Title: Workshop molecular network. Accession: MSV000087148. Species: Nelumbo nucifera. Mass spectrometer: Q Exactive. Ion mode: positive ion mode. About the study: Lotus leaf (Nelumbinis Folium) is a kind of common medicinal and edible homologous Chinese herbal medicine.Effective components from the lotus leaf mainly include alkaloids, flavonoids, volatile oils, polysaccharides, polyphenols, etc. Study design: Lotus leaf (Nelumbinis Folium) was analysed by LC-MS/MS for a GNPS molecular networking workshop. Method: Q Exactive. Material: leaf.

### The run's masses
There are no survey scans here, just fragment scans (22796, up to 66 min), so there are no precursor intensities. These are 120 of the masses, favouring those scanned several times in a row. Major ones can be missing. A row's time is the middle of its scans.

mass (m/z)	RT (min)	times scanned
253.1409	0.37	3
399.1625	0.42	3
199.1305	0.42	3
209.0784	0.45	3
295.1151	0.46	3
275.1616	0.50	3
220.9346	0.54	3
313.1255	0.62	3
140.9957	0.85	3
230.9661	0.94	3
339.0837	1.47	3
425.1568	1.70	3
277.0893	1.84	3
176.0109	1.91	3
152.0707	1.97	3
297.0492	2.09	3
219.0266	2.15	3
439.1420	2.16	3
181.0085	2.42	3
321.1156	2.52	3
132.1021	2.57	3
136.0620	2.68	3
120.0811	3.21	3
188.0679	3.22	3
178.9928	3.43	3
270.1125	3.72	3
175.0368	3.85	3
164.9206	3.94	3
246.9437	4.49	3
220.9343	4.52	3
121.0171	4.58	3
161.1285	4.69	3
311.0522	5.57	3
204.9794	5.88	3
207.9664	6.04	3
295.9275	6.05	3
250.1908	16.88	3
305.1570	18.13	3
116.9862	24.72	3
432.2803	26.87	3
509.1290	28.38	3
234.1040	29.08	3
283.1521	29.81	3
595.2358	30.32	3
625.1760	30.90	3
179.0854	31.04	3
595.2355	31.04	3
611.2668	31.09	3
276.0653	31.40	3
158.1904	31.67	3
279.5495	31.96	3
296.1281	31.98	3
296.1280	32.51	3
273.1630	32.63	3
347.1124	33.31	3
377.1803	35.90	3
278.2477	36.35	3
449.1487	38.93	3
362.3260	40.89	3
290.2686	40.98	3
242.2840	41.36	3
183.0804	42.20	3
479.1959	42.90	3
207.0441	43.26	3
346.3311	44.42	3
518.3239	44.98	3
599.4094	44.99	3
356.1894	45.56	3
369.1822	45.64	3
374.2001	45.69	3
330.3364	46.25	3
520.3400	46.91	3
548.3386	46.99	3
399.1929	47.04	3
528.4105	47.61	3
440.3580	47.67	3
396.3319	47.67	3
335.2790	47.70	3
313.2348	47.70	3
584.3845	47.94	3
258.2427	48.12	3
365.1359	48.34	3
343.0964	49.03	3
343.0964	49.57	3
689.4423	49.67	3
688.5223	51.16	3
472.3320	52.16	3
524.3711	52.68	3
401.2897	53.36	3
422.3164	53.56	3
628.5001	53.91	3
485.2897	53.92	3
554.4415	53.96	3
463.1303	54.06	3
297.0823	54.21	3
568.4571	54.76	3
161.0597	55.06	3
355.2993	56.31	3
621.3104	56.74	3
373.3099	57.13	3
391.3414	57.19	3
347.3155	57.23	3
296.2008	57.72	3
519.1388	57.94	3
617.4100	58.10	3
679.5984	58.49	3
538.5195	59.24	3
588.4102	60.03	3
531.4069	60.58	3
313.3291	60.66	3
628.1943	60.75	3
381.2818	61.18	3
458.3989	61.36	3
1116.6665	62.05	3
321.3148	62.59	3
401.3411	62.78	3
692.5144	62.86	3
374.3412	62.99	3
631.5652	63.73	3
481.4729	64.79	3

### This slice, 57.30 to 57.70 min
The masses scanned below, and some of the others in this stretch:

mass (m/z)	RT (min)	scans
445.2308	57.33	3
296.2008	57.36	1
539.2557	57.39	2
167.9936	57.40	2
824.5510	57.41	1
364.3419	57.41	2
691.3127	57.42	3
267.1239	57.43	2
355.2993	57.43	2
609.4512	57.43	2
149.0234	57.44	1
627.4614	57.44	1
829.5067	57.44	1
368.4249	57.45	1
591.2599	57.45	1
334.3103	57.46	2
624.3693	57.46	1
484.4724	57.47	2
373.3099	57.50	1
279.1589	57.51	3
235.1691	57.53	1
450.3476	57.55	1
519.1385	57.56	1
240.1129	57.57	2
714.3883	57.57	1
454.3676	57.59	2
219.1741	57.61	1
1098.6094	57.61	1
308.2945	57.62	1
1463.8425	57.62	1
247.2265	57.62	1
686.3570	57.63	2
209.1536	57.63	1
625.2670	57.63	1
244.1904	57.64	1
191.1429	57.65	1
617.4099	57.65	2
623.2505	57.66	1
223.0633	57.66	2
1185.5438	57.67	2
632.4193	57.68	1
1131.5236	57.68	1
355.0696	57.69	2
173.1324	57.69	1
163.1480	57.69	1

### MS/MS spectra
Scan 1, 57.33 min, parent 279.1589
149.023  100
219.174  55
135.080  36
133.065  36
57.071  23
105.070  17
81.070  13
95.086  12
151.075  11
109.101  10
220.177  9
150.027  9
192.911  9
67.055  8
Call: C16H23O4+; most likely C16H22O4 as [M+H]+. No structure assigned.
Assigned peaks:
57.071 C4H9+
67.055 C5H7+
81.070 C6H9+
95.086 C7H11+
105.070 C8H9+
109.101 C8H13+
133.065 C9H9O+
135.080 C9H11O+
149.023 C8H5O3+
151.075 C9H11O2+

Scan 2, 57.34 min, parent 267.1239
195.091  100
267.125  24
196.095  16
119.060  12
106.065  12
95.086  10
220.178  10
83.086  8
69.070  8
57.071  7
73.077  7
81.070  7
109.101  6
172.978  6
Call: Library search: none. Ranked ion formulas (unconfirmed): C15H15N4O+ 0.65. The first would be C15H14N4O as [M+H]+. If C15H15N4O+: fragments: 195.091 C13H11N2+, 119.060 C7H7N2+, 106.065 C7H8N+, 95.086 C7H11+, 81.070 C6H9+, 73.077 C3H9N2+, 69.070 C5H9+, 57.071 C4H9+.

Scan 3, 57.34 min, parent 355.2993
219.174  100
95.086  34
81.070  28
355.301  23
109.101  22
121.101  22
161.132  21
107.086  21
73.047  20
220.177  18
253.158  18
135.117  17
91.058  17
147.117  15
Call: C25H39O+; most likely C25H38O as [M+H]+. No structure assigned.
Assigned peaks:
81.070 C6H9+
95.086 C7H11+
107.086 C8H11+
109.101 C8H13+
121.101 C9H13+
135.117 C10H15+
147.117 C11H15+
161.132 C12H17+
219.174 C15H23O+
355.301 precursor

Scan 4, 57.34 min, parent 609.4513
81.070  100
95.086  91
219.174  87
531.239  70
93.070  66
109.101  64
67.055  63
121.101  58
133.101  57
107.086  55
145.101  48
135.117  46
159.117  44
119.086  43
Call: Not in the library, but it fragments like DG 36:6 offset by -4.0313 = -H4. So [M+H]+ of C39H60O5. Likely change: four fewer hydrogens (two more double bonds or rings). Treat the relationship as a lead only.
Assigned peaks:
67.055 C5H7+
81.070 C6H9+
93.070 C7H9+
95.086 C7H11+
107.086 C8H11+
109.101 C8H13+
119.086 C9H11+
121.101 C9H13+
133.101 C10H13+
135.117 C10H15+
145.101 C11H13+
159.117 C12H15+

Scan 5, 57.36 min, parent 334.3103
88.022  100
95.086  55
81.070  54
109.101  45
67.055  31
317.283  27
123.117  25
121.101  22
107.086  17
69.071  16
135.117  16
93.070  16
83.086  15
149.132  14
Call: Composition C22H40NO+; not identified further.
Assigned peaks:
67.055 C5H7+
69.071 C5H9+
81.070 C6H9+
83.086 C6H11+
93.070 C7H9+
95.086 C7H11+
107.086 C8H11+
109.101 C8H13+
121.101 C9H13+
123.117 C9H15+
135.117 C10H15+
149.132 C11H17+

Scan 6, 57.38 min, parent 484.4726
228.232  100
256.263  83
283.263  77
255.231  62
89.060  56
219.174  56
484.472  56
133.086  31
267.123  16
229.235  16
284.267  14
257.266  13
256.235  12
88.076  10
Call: Best ion formula, uncertain: C30H62NO3+.
Assigned peaks:
88.076 C4H10NO+
219.174 C15H23O+
228.232 C14H30NO+
255.231 C16H31O2+
283.263 C18H35O2+
484.472 precursor

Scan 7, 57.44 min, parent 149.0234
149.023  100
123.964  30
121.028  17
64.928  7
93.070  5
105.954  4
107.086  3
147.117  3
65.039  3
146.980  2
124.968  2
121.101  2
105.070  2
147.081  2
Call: Best ion formula, uncertain: C8H5O3+.

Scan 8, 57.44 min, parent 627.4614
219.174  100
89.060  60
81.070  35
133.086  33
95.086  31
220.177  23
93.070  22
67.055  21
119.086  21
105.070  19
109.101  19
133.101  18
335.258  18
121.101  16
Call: Composition C39H63O6+; not identified further. Another ion of the same compound would help confirm this.
Assigned peaks:
67.055 C5H7+
81.070 C6H9+
93.070 C7H9+
95.086 C7H11+
105.070 C8H9+
109.101 C8H13+
119.086 C9H11+
121.101 C9H13+
133.101 C10H13+
219.174 C15H23O+
335.258 C21H35O3+

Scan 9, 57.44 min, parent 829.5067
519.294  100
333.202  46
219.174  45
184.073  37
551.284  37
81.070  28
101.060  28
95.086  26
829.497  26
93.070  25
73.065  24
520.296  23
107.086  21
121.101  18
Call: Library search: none. Formula: undetermined. By mass alone: 121.101 C9H13+, 107.086 C8H11+, 101.060 C5H9O2+, 95.086 C7H11+, 93.070 C7H9+, 81.070 C6H9+, 73.065 C4H9O+.

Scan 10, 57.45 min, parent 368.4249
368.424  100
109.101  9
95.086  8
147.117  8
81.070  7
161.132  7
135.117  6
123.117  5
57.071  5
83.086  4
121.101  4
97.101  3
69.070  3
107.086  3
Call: Best ion formula, uncertain: C25H54N+.

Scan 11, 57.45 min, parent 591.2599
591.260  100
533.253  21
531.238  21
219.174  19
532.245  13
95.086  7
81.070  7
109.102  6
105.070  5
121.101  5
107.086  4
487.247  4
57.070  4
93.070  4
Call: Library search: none. Ranked ion formulas (unconfirmed): C34H39O9+ 0.22. By mass alone: 121.101 C9H13+, 109.102 C8H13+, 107.086 C8H11+, 105.070 C8H9+, 95.086 C7H11+, 93.070 C7H9+, 81.070 C6H9+.

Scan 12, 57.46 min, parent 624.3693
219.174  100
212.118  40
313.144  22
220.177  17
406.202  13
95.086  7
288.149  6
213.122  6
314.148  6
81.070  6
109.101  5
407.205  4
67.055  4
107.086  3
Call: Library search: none. Formula: undetermined. By mass alone: 95.086 C7H11+, 81.070 C6H9+.

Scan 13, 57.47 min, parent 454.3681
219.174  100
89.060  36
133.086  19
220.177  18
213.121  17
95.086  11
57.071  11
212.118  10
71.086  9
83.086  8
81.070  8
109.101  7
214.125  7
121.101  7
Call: Best ion formula, uncertain: C30H48NO2+.
Assigned peaks:
57.071 C4H9+
71.086 C5H11+
81.070 C6H9+
83.086 C6H11+
95.086 C7H11+
109.101 C8H13+
121.101 C9H13+
219.174 C15H23O+

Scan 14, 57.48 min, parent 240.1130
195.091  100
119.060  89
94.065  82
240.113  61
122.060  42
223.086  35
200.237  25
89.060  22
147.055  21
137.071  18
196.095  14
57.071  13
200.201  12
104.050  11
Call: C14H14N3O+; most likely C14H13N3O as [M+H]+. No structure assigned.
Assigned peaks:
57.071 C4H9+
94.065 C6H8N+
104.050 C7H6N+
119.060 C7H7N2+
122.060 C7H8NO+
137.071 C7H9N2O+
147.055 C8H7N2O+ (loss of C6H7N)
195.091 C13H11N2+ (loss of CH3NO)
223.086 C14H11N2O+ (loss of NH3)
240.113 precursor

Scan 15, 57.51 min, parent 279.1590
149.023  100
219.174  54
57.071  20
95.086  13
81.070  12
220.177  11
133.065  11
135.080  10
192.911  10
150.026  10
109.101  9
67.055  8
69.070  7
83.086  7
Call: C16H23O4+; most likely C16H22O4 as [M+H]+. No structure assigned. Class: Benzene and substituted derivatives.
Possible structures for C16H22O4 [M+H]+ (probability):
Dibutyl phthalate, CCCCOC(=O)c1ccccc1C(=O)OCCCC (0.18)
Diisobutyl phthalate, CC(C)COC(=O)c1ccccc1C(=O)OCC(C)C (0.06)
MEHP, CCCCC(CC)COC(=O)c1ccccc1C(=O)O (0.03)
none of these (0.73)
Assigned peaks:
57.071 C4H9+
67.055 C5H7+
69.070 C5H9+
81.070 C6H9+
83.086 C6H11+
95.086 C7H11+
109.101 C8H13+
133.065 C9H9O+
135.080 C9H11O+
149.023 C8H5O3+

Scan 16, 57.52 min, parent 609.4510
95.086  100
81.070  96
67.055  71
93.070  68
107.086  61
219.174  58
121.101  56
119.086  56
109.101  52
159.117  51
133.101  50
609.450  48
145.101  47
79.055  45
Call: Composition C39H61O5+; not identified further.
Assigned peaks:
67.055 C5H7+
79.055 C6H7+
81.070 C6H9+
93.070 C7H9+
95.086 C7H11+
107.086 C8H11+
109.101 C8H13+
119.086 C9H11+
121.101 C9H13+
133.101 C10H13+
145.101 C11H13+
159.117 C12H15+
219.174 C15H23O+
609.450 precursor

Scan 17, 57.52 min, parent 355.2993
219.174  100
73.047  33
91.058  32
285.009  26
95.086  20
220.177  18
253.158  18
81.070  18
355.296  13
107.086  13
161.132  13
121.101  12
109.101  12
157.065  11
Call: C25H39O+; most likely C25H38O as [M+H]+. No structure assigned.
Assigned peaks:
81.070 C6H9+
95.086 C7H11+
107.086 C8H11+
109.101 C8H13+
121.101 C9H13+
157.065 C11H9O+
161.132 C12H17+
219.174 C15H23O+

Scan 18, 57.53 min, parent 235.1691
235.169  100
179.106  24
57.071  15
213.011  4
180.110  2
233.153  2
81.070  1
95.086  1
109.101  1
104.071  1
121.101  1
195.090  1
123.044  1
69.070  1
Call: [M+H]+ of C15H22O2; a weak lead is 3,5-Ditert-butyl-4-hydroxybenzaldehyde, CC(C)(C)c1cc(C=O)cc(C(C)(C)C)c1O or something close to it.
Possible structures for C15H22O2 [M+H]+ (probability):
3,5-Ditert-butyl-4-hydroxybenzaldehyde, CC(C)(C)c1cc(C=O)cc(C(C)(C)C)c1O (0.42)
3,5-Di-tert-butylsalicylaldehyde, CC(C)(C)c1cc(C=O)c(O)c(C(C)(C)C)c1 (0.06)
none of these (0.52)
Assigned peaks:
57.071 C4H9+
81.070 C6H9+
95.086 C7H11+
109.101 C8H13+
179.106 C11H15O2+ (loss of C4H8)
235.169 precursor

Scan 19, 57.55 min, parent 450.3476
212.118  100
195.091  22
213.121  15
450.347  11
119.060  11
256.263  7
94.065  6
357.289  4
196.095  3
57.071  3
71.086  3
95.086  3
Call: C29H44N3O+; most likely C29H43N3O as [M+H]+. No structure assigned.
Possible structures for C29H43N3O [M+H]+ (probability):
CCCCCCCCCCCCCCCC(=O)NC(=Nc1ccccc1)Nc1ccccc1 (in silico) (0.22)
none of these (0.78)
Assigned peaks:
94.065 C6H8N+
119.060 C7H7N2+
195.091 C13H11N2+
212.118 C13H14N3+
256.263 C16H34NO+
450.347 precursor

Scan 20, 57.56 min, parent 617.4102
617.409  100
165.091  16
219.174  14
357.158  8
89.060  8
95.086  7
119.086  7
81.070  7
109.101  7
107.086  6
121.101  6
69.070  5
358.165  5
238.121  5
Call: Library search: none. Formula: undetermined. By mass alone: 121.101 C9H13+, 119.086 C9H11+, 109.101 C8H13+, 107.086 C8H11+, 95.086 C7H11+, 89.060 C4H9O2+, 81.070 C6H9+, 69.070 C5H9+. Commonly read as 89.060 (polyethylene glycol unit), though other structures fit.

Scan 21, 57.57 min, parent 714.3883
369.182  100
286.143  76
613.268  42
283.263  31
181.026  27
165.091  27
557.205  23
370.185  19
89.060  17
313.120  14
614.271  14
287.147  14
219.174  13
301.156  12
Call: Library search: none. Formula: undetermined. By mass alone: 89.060 C4H9O2+. Commonly read as 89.060 (polyethylene glycol unit), though other structures fit.

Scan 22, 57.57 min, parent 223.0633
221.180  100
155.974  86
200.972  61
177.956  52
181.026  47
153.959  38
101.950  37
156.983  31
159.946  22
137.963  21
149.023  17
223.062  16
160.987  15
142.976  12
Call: Likely iron adduct ion: FeC8H18NONa+.

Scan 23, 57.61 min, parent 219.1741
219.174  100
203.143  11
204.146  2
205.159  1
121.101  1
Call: Composition C15H23O+; not identified further. Possibly formed in the source.
Assigned peaks:
121.101 C9H13+ (loss of C6H10O)
203.143 C14H19O+ (loss of CH4)
205.159 C14H21O+ (loss of CH2)
219.174 precursor

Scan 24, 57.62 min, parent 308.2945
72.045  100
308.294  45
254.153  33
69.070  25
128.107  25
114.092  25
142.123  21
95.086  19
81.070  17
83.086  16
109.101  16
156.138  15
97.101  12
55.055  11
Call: Probably FA 18:2 amide of dimethylamine, C20H37NO, as [M+H]+.
Assigned peaks:
55.055 C4H7+
69.070 C5H9+
72.045 C3H6NO+
81.070 C6H9+
83.086 C6H11+
95.086 C7H11+
97.101 C7H13+
109.101 C8H13+
114.092 C6H12NO+
128.107 C7H14NO+
142.123 C8H16NO+
156.138 C9H18NO+
308.294 precursor

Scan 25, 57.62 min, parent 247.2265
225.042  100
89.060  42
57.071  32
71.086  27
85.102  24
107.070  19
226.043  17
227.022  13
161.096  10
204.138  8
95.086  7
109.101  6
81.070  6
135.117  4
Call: C14H31O3+; most likely C14H30O3 as [M+H]+. No structure assigned.
Possible structures for C14H30O3 [M+H]+ (probability):
2-(2-decoxyethoxy)ethanol, CCCCCCCCCCOCCOCCO (0.38)
2-[2-(7-methylnonoxy)ethoxy]ethanol, CCC(C)CCCCCCOCCOCCO (0.06)
none of these (0.56)
Assigned peaks:
57.071 C4H9+
71.086 C5H11+
81.070 C6H9+
85.102 C6H13+
95.086 C7H11+
107.070 C4H11O3+
109.101 C8H13+
135.117 C10H15+

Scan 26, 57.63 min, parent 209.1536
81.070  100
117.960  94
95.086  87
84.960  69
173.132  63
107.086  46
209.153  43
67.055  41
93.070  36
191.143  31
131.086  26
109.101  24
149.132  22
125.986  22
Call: Composition C13H21O2+; not identified further.
Assigned peaks:
67.055 C5H7+
81.070 C6H9+
93.070 C7H9+
95.086 C7H11+
107.086 C8H11+
109.101 C8H13+
131.086 C10H11+
149.132 C11H17+ (loss of C2H4O2)
173.132 C13H17+ (loss of 2 H2O)
191.143 C13H19O+ (loss of H2O)
209.153 precursor

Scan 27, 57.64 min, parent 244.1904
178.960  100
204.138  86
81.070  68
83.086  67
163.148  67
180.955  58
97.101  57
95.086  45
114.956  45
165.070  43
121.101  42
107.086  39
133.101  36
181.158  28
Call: Best ion formula, uncertain: C13H26NO3+.
Assigned peaks:
81.070 C6H9+
83.086 C6H11+
95.086 C7H11+
97.101 C7H13+
107.086 C8H11+
121.101 C9H13+
133.101 C10H13+
163.148 C12H19+
181.158 C12H21O+ (loss of CH5NO2)

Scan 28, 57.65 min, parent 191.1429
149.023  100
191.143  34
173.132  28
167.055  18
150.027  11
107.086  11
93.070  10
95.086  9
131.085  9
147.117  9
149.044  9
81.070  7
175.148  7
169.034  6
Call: Composition C13H19O+; not identified further. Another ion of the same compound would help confirm this. Some main peaks are unassigned, so the spectrum may be mixed.

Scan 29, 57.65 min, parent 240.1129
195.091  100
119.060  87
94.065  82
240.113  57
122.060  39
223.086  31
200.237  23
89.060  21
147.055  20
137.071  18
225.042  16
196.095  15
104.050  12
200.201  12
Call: C14H14N3O+; most likely C14H13N3O as [M+H]+. No structure assigned.
Assigned peaks:
94.065 C6H8N+
104.050 C7H6N+
119.060 C7H7N2+
122.060 C7H8NO+
137.071 C7H9N2O+
147.055 C8H7N2O+ (loss of C6H7N)
195.091 C13H11N2+ (loss of CH3NO)
240.113 precursor

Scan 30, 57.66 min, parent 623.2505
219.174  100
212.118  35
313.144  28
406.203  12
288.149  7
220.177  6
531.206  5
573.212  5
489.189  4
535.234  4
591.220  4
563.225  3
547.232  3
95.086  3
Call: Best ion formula, uncertain: C35H35N4O7+.
Assigned peaks:
212.118 C13H14N3+
219.174 C15H23O+
406.203 C25H28NO4+

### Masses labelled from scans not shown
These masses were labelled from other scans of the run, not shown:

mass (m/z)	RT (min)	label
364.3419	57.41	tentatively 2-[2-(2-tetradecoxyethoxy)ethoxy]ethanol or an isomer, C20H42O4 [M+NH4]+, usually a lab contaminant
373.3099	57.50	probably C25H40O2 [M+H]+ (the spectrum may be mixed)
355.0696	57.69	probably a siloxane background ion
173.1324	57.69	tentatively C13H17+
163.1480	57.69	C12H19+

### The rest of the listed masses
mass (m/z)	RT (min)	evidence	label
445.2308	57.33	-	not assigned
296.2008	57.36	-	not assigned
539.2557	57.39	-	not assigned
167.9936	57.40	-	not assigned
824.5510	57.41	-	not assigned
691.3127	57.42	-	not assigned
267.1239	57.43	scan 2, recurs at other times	not assigned (perhaps background, or a peak's tail)
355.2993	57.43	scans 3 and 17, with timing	probably [M+H-H2O]+ of the molecule that gives 373.3099 (C25H40O2)
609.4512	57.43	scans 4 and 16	probably C39H60O5 [M+H]+
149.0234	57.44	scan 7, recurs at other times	tentatively C8H5O3+ (perhaps background, or a peak's tail)
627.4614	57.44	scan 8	probably C39H63O6+
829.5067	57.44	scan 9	not assigned
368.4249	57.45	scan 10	tentatively C25H54N+
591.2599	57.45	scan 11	not assigned
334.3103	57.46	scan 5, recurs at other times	C22H40NO+ (perhaps background, or a peak's tail)
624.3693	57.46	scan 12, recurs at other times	not assigned (perhaps background, or a peak's tail)
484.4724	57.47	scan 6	tentatively C30H62NO3+
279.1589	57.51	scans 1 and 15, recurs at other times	probably C16H22O4 [M+H]+ (perhaps background, or a peak's tail)
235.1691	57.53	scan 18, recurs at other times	tentatively 3,5-Ditert-butyl-4-hydroxybenzaldehyde or an isomer, C15H22O2 [M+H]+, usually a lab contaminant (perhaps background, or a peak's tail)
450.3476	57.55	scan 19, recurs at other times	probably C29H43N3O [M+H]+ (perhaps background, or a peak's tail)
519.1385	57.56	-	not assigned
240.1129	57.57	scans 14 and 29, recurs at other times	probably C14H13N3O [M+H]+ (perhaps background, or a peak's tail)
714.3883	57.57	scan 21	not assigned
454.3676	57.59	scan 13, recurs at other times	tentatively C30H48NO2+ (perhaps background, or a peak's tail)
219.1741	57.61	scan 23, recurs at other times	C15H23O+ (perhaps background, or a peak's tail)
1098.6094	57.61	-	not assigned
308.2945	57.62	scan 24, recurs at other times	likely FA 18:2 amide of dimethylamine, C20H37NO [M+H]+ (perhaps background, or a peak's tail)
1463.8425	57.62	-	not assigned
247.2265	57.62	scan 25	probably C14H30O3 [M+H]+
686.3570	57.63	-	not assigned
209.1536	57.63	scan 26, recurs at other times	C13H21O2+ (perhaps background, or a peak's tail)
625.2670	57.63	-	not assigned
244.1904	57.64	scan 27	tentatively C13H26NO3+
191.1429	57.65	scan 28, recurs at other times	probably C13H19O+ (the spectrum may be mixed) (perhaps background, or a peak's tail)
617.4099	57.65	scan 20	not assigned
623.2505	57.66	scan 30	tentatively C35H35N4O7+
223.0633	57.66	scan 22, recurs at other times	probably an iron adduct ion (perhaps background, or a peak's tail)
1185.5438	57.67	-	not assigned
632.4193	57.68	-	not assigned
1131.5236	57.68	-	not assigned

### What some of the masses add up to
- At 57.50 min, 2 masses probably come from one molecule, C25H40O2: 373.3099 [M+H]+ and 355.2993 [M+H-H2O]+.